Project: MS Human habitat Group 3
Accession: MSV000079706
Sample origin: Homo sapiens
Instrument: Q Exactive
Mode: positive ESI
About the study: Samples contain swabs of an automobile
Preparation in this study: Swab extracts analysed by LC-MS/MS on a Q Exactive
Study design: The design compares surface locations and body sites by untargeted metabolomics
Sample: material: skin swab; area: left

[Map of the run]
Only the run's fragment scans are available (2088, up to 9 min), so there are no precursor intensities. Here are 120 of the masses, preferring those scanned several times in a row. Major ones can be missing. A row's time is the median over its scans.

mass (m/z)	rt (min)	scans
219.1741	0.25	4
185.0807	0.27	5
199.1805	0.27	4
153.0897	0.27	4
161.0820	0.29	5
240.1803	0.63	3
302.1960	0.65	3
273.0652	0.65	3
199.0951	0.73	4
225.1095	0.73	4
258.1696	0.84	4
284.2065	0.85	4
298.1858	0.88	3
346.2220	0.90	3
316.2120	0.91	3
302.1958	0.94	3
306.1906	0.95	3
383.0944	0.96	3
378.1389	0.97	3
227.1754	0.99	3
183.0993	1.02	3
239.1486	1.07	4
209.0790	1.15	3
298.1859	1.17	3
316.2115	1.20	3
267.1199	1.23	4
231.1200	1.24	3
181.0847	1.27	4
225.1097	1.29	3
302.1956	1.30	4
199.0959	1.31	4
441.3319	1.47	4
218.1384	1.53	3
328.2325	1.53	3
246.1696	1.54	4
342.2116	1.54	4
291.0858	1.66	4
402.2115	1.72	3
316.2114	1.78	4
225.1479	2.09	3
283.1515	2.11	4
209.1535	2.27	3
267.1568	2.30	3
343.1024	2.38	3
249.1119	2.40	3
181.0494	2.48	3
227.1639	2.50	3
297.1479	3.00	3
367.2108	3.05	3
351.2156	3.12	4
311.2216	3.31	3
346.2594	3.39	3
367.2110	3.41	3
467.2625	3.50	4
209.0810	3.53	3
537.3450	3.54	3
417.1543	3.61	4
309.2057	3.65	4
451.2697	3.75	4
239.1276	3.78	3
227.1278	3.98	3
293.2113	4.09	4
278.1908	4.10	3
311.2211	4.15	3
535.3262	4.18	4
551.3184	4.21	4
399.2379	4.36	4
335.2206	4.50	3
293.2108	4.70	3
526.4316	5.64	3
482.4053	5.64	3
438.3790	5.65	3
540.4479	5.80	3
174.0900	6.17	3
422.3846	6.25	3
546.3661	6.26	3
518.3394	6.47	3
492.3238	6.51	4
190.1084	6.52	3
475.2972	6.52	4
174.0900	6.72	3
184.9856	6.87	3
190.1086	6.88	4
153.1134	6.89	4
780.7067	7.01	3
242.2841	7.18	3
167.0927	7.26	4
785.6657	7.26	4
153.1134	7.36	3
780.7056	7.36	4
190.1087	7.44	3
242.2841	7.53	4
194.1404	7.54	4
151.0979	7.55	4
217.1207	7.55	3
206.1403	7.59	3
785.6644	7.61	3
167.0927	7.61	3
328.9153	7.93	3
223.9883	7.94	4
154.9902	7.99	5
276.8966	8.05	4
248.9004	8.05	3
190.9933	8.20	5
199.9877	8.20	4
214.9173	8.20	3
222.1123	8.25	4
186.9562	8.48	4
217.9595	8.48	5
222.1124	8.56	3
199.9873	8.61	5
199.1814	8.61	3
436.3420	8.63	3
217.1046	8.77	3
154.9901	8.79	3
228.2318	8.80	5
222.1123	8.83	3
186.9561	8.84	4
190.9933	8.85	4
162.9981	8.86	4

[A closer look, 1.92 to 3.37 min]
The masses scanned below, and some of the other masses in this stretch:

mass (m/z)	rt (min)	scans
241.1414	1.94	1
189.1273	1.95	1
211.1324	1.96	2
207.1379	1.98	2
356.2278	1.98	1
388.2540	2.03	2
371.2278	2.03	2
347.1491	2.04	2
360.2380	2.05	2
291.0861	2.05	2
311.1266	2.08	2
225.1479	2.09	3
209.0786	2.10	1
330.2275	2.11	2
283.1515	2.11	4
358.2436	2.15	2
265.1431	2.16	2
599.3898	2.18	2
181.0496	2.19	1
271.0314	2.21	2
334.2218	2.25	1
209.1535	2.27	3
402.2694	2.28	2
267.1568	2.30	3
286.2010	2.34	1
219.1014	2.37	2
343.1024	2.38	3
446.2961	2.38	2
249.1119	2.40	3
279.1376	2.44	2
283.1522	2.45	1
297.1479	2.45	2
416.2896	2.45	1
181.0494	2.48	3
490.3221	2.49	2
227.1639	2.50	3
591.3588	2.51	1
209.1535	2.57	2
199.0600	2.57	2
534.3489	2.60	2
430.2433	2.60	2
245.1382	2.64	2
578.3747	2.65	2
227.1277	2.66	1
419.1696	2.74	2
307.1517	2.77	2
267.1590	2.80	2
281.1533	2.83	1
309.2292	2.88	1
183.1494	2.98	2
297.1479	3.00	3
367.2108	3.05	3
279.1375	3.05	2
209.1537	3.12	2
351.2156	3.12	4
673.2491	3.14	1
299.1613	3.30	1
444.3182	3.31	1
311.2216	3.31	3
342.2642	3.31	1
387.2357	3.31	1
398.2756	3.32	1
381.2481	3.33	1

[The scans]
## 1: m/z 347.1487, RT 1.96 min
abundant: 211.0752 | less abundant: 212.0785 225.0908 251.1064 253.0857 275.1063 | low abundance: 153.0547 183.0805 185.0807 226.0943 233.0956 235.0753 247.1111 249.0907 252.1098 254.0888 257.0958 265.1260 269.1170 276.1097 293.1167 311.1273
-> Tentatively Oc1ccc2cc1-c1cc(ccc1O)CC(O)C(O)CC(O)C(O)C2 or a related isomer (C19H22O6, [M+H]+).
Candidates for C19H22O6 [M+H]+, with the chance of each:
35% Oc1ccc2cc1-c1cc(ccc1O)CC(O)C(O)CC(O)C(O)C2
11% Oc1ccc2cc1-c1cc(ccc1O)CC(O)C(O)C(O)CC(O)C2
54% none of these
Peaks:
311.1273 C19H19O4+
293.1167 C19H17O3+
275.1063 C19H15O2+
269.1170 C17H17O3+
257.0958 C19H13O+
253.0857 C16H13O3+
251.1064 C17H15O2+
225.0908 C15H13O2+
211.0752 C14H11O2+
185.0807 C9H13O4+

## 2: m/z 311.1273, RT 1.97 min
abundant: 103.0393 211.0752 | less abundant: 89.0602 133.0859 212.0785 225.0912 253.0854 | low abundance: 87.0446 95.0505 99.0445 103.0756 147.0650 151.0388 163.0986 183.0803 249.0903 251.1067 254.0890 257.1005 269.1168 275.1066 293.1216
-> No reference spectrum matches. Ranked ion formulas (unconfirmed): C19H19O4+ 0.86; C11H23N2O6S+ 0.11. Assuming C19H19O4+: fragments: 275.1066 C19H15O2+, 269.1168 C17H17O3+, 253.0854 C16H13O3+, 251.1067 C17H15O2+, 249.0903 C17H13O2+, 225.0912 C15H13O2+, 211.0752 C14H11O2+, 183.0803 C13H11O+, 151.0388 C8H7O3+, 103.0756 C5H11O2+, 103.0393 C4H7O3+, 87.0446 C4H7O2+.

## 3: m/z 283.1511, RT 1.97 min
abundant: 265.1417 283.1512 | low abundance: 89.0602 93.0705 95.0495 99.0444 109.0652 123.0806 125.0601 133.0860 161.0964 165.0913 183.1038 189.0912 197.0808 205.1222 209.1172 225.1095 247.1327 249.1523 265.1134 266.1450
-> C13H24NaO5+; most likely C13H24O5 as [M+Na]+. No structure assigned. This scan alone may not settle the call.
Peaks:
283.1512 C13H24NaO5+ precursor
265.1417 C13H22NaO4+
225.1095 C10H18NaO4+
209.1172 C12H17O3+
205.1222 C13H17O2+
165.0913 C10H13O2+
161.0964 C11H13O+
125.0601 C7H9O2+
123.0806 C8H11O+
109.0652 C7H9O+
99.0444 C5H7O2+
95.0495 C6H7O+
93.0705 C7H9+
89.0602 C4H9O2+

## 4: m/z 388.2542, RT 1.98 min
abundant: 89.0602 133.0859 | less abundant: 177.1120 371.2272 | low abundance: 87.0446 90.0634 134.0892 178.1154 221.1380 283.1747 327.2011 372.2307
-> Best structure, with high confidence: Octaethylene glycol, OCCOCCOCCOCCOCCOCCOCCOCCO (C16H34O9, [M+NH4]+). Class: Organooxygen compounds.
Candidates for C16H34O9 [M+NH4]+, with the chance of each:
90% Octaethylene glycol, OCCOCCOCCOCCOCCOCCOCCOCCO
10% none of these
Peaks:
371.2272 C16H35O9+
177.1120 C8H17O4+ from *CCOCCOCCOCCO
89.0602 C4H9O2+ from *CCOCCO
87.0446 C4H7O2+

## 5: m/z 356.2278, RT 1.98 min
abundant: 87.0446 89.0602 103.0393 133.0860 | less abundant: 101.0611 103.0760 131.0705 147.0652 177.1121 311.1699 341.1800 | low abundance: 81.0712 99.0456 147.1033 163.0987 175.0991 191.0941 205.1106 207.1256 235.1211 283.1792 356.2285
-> C15H34NO8+; most likely C15H30O8 as [M+NH4]+. No structure assigned.
Peaks:
356.2285 C15H34NO8+ precursor
311.1699 C13H27O8+
177.1121 C8H17O4+
147.0652 C6H11O4+
131.0705 C6H11O3+
103.0760 C5H11O2+
103.0393 C4H7O3+
89.0602 C4H9O2+
87.0446 C4H7O2+

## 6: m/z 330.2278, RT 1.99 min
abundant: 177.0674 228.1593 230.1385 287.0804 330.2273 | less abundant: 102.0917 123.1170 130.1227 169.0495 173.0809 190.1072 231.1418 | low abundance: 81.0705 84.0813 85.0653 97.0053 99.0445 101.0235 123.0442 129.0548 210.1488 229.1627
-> Ion formula probably C17H32NO5+. This scan alone may not settle the call.
Candidates for C17H31NO5 [M+H]+, with the chance of each:
10% CCOC(=O)CCC(=O)OCCN1C(C)(C)CC(O)CC1(C)C (in silico)
5% CCOC(=O)CCC(=O)OC(C)N1C(C)(C)CC(O)CC1(C)C
85% none of these
Peaks:
330.2273 C17H32NO5+ precursor
230.1385 C11H20NO4+
228.1593 C12H22NO3+
210.1488 C12H20NO2+
190.1072 C8H16NO4+
173.0809 C8H13O4+
169.0495 C8H9O4+
130.1227 C7H16NO+
129.0548 C6H9O3+
123.1170 C9H15+
123.0442 C7H7O2+
102.0917 C5H12NO+
101.0235 C4H5O3+
99.0445 C5H7O2+
85.0653 C5H9O+
84.0813 C5H10N+
81.0705 C6H9+

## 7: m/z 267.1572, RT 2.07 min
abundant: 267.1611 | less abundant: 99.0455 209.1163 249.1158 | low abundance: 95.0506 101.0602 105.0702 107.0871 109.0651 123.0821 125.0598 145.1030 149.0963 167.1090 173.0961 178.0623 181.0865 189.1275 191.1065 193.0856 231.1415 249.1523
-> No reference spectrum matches. Formula: undetermined. Small ions: 125.0598 C7H9O2+, 101.0602 C5H9O2+.

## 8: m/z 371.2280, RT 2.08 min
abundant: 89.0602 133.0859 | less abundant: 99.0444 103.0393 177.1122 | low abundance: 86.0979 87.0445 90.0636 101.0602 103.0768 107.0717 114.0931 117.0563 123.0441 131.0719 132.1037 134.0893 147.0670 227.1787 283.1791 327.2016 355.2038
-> Comes out with scan 4, and the two masses fit one molecule, C16H34O9, as [M+NH4]+ there and [M+H]+ here. [M+H]+ of C16H34O9, probably Octaethylene glycol, OCCOCCOCCOCCOCCOCCOCCOCCO.
Candidates for C16H34O9 [M+H]+, with the chance of each:
88% Octaethylene glycol, OCCOCCOCCOCCOCCOCCOCCOCCO
12% none of these
Peaks:
327.2016 C14H31O8+
177.1122 C8H17O4+ from *CCOCCOCCOCCO
123.0441 C7H7O2+
103.0393 C4H7O3+
101.0602 C5H9O2+
99.0444 C5H7O2+
89.0602 C4H9O2+ from *CCOCCO
87.0445 C4H7O2+

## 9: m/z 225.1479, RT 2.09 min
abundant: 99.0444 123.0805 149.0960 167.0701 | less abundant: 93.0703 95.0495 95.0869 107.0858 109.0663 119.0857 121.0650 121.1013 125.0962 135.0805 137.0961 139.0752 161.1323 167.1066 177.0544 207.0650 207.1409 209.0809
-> C13H21O3+; most likely C13H20O3 as [M+H]+. No structure assigned.
Peaks:
167.1066 C10H15O2+
167.0701 C9H11O3+
161.1323 C12H17+
149.0960 C10H13O+
139.0752 C8H11O2+
137.0961 C9H13O+
135.0805 C9H11O+
123.0805 C8H11O+
121.1013 C9H13+
121.0650 C8H9O+
119.0857 C9H11+
107.0858 C8H11+
99.0444 C5H7O2+
95.0495 C6H7O+
93.0703 C7H9+

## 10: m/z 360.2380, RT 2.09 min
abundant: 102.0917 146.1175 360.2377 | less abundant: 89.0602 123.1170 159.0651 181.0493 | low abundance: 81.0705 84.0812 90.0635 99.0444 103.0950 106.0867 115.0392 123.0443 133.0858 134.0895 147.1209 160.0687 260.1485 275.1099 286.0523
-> C18H34NO6+; most likely C18H33NO6 as [M+H]+. No structure assigned. This scan alone may not settle the call.
Peaks:
360.2377 C18H34NO6+ precursor
181.0493 C9H9O4+
159.0651 C7H11O4+
146.1175 C7H16NO2+
123.1170 C9H15+
123.0443 C7H7O2+
115.0392 C5H7O3+
106.0867 C4H12NO2+
102.0917 C5H12NO+
99.0444 C5H7O2+
89.0602 C4H9O2+
84.0812 C5H10N+
81.0705 C6H9+

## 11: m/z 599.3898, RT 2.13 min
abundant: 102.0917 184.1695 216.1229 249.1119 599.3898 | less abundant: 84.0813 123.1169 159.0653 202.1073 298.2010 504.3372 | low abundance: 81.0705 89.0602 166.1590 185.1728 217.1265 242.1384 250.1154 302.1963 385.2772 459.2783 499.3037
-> Ion formula probably C31H55N2O9+.
Peaks:
599.3898 C31H55N2O9+ precursor
499.3037 C25H43N2O8+
302.1963 C15H28NO5+
298.2010 C16H28NO4+
249.1119 C14H17O4+
242.1384 C12H20NO4+
216.1229 C10H18NO4+
202.1073 C9H16NO4+
184.1695 C11H22NO+
166.1590 C11H20N+
159.0653 C7H11O4+
123.1169 C9H15+
102.0917 C5H12NO+
84.0813 C5H10N+
81.0705 C6H9+

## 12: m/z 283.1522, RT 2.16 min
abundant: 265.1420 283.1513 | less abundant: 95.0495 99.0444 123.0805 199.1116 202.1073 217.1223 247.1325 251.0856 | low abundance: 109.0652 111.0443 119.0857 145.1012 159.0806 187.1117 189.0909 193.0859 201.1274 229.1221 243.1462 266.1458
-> C13H24NaO5+; most likely C13H24O5 as [M+Na]+. No structure assigned. This scan alone may not settle the call.
Peaks:
283.1513 C13H24NaO5+ precursor
265.1420 C13H22NaO4+
187.1117 C13H15O+
159.0806 C11H11O+
145.1012 C11H13+
123.0805 C8H11O+
119.0857 C9H11+
111.0443 C6H7O2+
109.0652 C7H9O+
99.0444 C5H7O2+
95.0495 C6H7O+

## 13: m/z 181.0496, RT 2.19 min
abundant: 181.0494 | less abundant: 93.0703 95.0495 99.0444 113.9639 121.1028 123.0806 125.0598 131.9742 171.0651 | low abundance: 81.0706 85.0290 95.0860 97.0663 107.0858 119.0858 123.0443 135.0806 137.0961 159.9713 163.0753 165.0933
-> Composition C9H9O4+; not identified further.

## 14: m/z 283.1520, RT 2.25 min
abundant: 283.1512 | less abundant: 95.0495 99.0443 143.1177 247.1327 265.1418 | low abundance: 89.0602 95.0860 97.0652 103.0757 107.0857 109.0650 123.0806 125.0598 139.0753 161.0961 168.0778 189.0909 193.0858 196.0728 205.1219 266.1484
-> C13H24NaO5+; most likely C13H24O5 as [M+Na]+. No structure assigned. This scan alone may not settle the call.
Peaks:
283.1512 C13H24NaO5+ precursor
265.1418 C13H22NaO4+
205.1219 C13H17O2+
161.0961 C11H13O+
139.0753 C8H11O2+
125.0598 C7H9O2+
123.0806 C8H11O+
109.0650 C7H9O+
107.0857 C8H11+
103.0757 C5H11O2+
99.0443 C5H7O2+
97.0652 C6H9O+
95.0860 C7H11+
95.0495 C6H7O+
89.0602 C4H9O2+

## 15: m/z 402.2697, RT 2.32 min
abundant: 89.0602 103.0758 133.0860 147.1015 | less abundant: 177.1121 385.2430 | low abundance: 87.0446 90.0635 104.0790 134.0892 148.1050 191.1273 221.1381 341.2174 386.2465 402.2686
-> [M+NH4]+ of C17H36O9, probably COCCOCCOCCOCCOCCOCCOCCOCCO.
Candidates for C17H36O9 [M+NH4]+, with the chance of each:
77% COCCOCCOCCOCCOCCOCCOCCOCCO
23% none of these
Peaks:
402.2686 C17H40NO9+ precursor
385.2430 C17H37O9+
177.1121 C8H17O4+
147.1015 C7H15O3+ from *CCOCCOCCOC
103.0758 C5H11O2+ from *CCOCCOC
89.0602 C4H9O2+

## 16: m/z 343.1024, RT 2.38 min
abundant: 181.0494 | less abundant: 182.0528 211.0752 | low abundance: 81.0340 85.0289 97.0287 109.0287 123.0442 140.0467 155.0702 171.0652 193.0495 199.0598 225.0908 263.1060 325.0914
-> Tentatively COc1cc(C(=O)OCC2OC(O)C(O)C(O)C2O)cc(OC)c1O or a related isomer (C15H20O10, [M+H-H2O]+).
Candidates for C15H20O10 [M+H-H2O]+, with the chance of each:
38% COc1cc(C(=O)OCC2OC(O)C(O)C(O)C2O)cc(OC)c1O
6% Benzoic acid + 1O, 2MeO, O-Hex, COc1cc(C(=O)OC2OC(CO)C(O)C(O)C2O)cc(OC)c1O
56% none of these
Peaks:
325.0914 C15H17O8+
211.0752 C14H11O2+
181.0494 C9H9O4+
155.0702 C8H11O3+
123.0442 C7H7O2+
109.0287 C6H5O2+
81.0340 C5H5O+

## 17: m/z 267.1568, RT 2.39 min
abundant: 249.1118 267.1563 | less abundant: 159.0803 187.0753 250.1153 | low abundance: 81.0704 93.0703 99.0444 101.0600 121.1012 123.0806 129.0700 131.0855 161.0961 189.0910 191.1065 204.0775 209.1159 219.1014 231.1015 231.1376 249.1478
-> Ion formula probably C13H24NaO4+. This scan alone may not settle the call.

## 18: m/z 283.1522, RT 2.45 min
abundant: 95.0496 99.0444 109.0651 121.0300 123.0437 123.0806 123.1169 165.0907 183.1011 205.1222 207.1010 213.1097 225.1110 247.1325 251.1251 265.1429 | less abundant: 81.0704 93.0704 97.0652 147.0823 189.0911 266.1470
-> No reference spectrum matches. Formula: undetermined. Losses from the precursor: H2O to 265.1429, 2 H2O to 247.1325. Small ions: 123.1169 C9H15+, 123.0806 C8H11O+, 99.0444 C5H7O2+, 97.0652 C6H9O+, 93.0704 C7H9+, 81.0704 C6H9+.

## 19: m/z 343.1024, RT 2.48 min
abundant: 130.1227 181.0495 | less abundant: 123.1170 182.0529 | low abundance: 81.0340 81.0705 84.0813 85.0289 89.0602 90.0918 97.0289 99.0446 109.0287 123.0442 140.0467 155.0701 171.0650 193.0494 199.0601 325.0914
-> Ion formula probably C15H19O9+.
Peaks:
325.0914 C15H17O8+
181.0495 C9H9O4+
155.0701 C8H11O3+
123.1170 C9H15+
81.0340 C5H5O+

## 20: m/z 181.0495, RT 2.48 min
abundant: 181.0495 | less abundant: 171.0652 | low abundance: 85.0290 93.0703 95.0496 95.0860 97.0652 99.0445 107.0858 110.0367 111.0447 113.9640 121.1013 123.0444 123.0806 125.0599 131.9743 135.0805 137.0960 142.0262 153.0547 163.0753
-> Composition C9H9O4+; not identified further.

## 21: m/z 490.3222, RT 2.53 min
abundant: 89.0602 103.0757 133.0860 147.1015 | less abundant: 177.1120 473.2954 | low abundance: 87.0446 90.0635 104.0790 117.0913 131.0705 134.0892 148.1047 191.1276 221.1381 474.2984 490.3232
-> [M+NH4]+ of C21H44O11, probably COCCOCCOCCOCCOCCOCCOCCOCCOCCOCCO.
Candidates for C21H44O11 [M+NH4]+, with the chance of each:
75% COCCOCCOCCOCCOCCOCCOCCOCCOCCOCCO
25% none of these
Peaks:
490.3232 C21H48NO11+ precursor
473.2954 C21H45O11+
177.1120 C8H17O4+
147.1015 C7H15O3+ from *CCOCCOCCOC
103.0757 C5H11O2+ from *CCOCCOC
89.0602 C4H9O2+
87.0446 C4H7O2+

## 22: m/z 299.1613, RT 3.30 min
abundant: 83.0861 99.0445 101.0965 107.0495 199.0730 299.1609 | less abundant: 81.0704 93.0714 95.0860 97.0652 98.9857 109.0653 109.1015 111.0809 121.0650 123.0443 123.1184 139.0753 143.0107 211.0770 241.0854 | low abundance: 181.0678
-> [M+H]+ of C12H27O6P; best candidate, uncertain: Bis(2-butoxyethyl) hydrogen phosphate, CCCCOCCOP(=O)(O)OCCOCCCC.
Candidates for C12H27O6P [M+H]+, with the chance of each:
59% Bis(2-butoxyethyl) hydrogen phosphate, CCCCOCCOP(=O)(O)OCCOCCCC
41% none of these
Peaks:
299.1609 C12H28O6P+ precursor
199.0730 C6H16O5P+
143.0107 C2H8O5P+
139.0753 C8H11O2+
123.0443 C7H7O2+
121.0650 C8H9O+
111.0809 C7H11O+
109.1015 C8H13+
109.0653 C7H9O+
107.0495 C7H7O+
101.0965 C6H13O+
99.0445 C5H7O2+
97.0652 C6H9O+
95.0860 C7H11+
83.0861 C6H11+
81.0704 C6H9+

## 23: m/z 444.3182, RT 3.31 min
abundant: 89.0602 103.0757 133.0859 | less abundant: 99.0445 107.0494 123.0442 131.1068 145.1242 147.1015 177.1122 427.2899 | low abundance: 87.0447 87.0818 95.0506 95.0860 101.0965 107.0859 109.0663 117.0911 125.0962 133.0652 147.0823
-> C20H46NO9+; most likely C20H42O9 as [M+NH4]+. No structure assigned. Class: Organooxygen compounds. This scan alone may not settle the call.
Candidates for C20H42O9 [M+NH4]+, with the chance of each:
28% CCCOCCOCCOCCOCCOCCOCCOCCOCCOC
6% COCCOCCOCCOCCOCCOCCOCCOCCOC(C)C
66% none of these
Peaks:
427.2899 C20H43O9+
177.1122 C8H17O4+
147.1015 C7H15O3+
133.0652 C9H9O+
131.1068 C7H15O2+
123.0442 C7H7O2+
117.0911 C6H13O2+
107.0859 C8H11+
107.0494 C7H7O+
103.0757 C5H11O2+
101.0965 C6H13O+
99.0445 C5H7O2+
95.0860 C7H11+
89.0602 C4H9O2+
87.0447 C4H7O2+

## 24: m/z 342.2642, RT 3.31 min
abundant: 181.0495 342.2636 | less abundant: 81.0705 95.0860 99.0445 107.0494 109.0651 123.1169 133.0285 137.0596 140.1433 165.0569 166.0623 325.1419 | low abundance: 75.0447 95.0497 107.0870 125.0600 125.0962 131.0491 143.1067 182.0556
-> Ion formula probably C19H36NO4+.
Peaks:
342.2636 C19H36NO4+ precursor
166.0623 C9H10O3+•
143.1067 C8H15O2+
140.1433 C9H18N+
137.0596 C8H9O2+
133.0285 C8H5O2+
131.0491 C9H7O+
125.0600 C7H9O2+
123.1169 C9H15+
109.0651 C7H9O+
107.0494 C7H7O+
99.0445 C5H7O2+
95.0860 C7H11+
95.0497 C6H7O+
81.0705 C6H9+
75.0447 C3H7O2+

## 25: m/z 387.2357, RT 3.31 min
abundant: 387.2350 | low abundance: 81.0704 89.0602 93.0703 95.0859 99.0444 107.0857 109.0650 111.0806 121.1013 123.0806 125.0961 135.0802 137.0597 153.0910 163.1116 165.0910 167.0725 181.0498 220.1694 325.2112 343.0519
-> Ion formula probably C18H36NaO7+. This ion alone may not settle the call.

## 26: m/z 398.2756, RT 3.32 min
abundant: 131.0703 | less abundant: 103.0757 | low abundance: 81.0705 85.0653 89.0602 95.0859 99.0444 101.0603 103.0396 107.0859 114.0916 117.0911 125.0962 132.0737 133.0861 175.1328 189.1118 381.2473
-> Ion formula probably C18H40NO8+.
Peaks:
381.2473 C18H37O8+
189.1118 C9H17O4+
131.0703 C6H11O3+
117.0911 C6H13O2+
103.0757 C5H11O2+
89.0602 C4H9O2+

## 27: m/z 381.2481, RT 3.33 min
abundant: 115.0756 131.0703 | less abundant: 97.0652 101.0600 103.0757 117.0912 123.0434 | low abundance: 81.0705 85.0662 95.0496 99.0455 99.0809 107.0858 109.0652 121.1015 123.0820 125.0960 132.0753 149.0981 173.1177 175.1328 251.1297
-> Ion formula probably C18H37O8+. This ion alone may not settle the call.
Peaks:
175.1328 C9H19O3+
173.1177 C9H17O3+
131.0703 C6H11O3+
123.0434 C7H7O2+
117.0912 C6H13O2+
115.0756 C6H11O2+
109.0652 C7H9O+
107.0858 C8H11+
103.0757 C5H11O2+
101.0600 C5H9O2+
99.0809 C6H11O+
97.0652 C6H9O+
81.0705 C6H9+

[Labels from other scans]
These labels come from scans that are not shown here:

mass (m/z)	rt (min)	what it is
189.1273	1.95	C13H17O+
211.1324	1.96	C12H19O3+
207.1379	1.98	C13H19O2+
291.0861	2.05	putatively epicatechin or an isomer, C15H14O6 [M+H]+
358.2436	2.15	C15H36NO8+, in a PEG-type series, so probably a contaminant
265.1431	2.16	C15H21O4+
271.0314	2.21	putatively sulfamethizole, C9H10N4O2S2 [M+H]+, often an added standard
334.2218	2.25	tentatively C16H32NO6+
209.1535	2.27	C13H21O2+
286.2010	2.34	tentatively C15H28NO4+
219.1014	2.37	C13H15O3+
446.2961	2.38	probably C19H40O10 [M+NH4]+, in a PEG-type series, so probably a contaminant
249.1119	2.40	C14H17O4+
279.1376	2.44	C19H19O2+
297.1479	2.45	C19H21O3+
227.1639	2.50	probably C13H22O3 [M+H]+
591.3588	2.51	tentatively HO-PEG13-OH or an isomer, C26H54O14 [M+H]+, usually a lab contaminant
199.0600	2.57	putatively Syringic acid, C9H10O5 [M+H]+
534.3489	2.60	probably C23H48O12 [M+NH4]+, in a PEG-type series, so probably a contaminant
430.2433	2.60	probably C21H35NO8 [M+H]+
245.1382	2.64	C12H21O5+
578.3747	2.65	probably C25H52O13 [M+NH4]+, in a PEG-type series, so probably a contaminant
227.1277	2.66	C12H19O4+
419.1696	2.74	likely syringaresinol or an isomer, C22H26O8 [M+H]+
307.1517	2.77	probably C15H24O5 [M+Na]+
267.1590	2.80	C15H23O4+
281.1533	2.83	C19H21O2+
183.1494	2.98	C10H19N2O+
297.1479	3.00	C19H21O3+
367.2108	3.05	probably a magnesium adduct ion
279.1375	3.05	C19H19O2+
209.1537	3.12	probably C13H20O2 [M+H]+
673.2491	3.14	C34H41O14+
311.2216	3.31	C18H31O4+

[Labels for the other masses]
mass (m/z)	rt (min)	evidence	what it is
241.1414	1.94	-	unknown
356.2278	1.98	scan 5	probably C15H30O8 [M+NH4]+
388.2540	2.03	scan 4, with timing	probably [M+NH4]+ of the molecule that gives 371.2278 (likely Octaethylene glycol), usually a lab contaminant
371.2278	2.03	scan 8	likely Octaethylene glycol, C16H34O9 [M+H]+, usually a lab contaminant
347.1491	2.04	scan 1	tentatively Oc1ccc2cc1-c1cc(ccc1O)CC(O)C(O)CC(O)C(O)C2 or an isomer, C19H22O6 [M+H]+
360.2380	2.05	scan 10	probably C18H33NO6 [M+H]+
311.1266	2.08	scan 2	unknown
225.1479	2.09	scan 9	probably C13H20O3 [M+H]+
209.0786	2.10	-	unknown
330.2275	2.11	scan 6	tentatively C17H32NO5+
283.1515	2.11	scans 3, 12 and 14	probably C13H24O5 [M+Na]+
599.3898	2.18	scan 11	tentatively C31H55N2O9+
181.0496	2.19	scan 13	probably C9H9O4+
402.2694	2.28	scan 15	likely COCCOCCOCCOCCOCCOCCOCCOCCO, C17H36O9 [M+NH4]+, usually a lab contaminant
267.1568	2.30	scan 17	tentatively C13H24NaO4+
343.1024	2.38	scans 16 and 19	tentatively COc1cc(C(=O)OCC2OC(O)C(O)C(O)C2O)cc(OC)c1O or an isomer, C15H20O10 [M+H-H2O]+
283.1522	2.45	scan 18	unknown
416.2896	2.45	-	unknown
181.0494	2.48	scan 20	probably C9H9O4+
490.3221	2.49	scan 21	likely COCCOCCOCCOCCOCCOCCOCCOCCOCCOCCO, C21H44O11 [M+NH4]+, usually a lab contaminant
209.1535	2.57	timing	probably [M+H-H2O]+ of the molecule that gives 227.1639 (C13H22O3)
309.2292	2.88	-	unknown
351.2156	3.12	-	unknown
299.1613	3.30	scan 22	tentatively Bis(2-butoxyethyl) hydrogen phosphate, C12H27O6P [M+H]+, usually a lab contaminant
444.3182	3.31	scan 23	probably C20H42O9 [M+NH4]+, in a PEG-type series, so probably a contaminant
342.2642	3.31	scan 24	tentatively C19H36NO4+
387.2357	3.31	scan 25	tentatively C18H36NaO7+
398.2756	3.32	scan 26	tentatively C18H40NO8+
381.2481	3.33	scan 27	tentatively C18H37O8+

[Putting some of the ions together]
- At 2.03 min, 2 masses probably come from one molecule, likely Octaethylene glycol (C16H34O9), usually a lab contaminant: 371.2278 [M+H]+ and 388.2540 [M+NH4]+.
- At 2.50 min, 2 masses probably come from one molecule, C13H22O3: 227.1639 [M+H]+ and 209.1535 [M+H-H2O]+.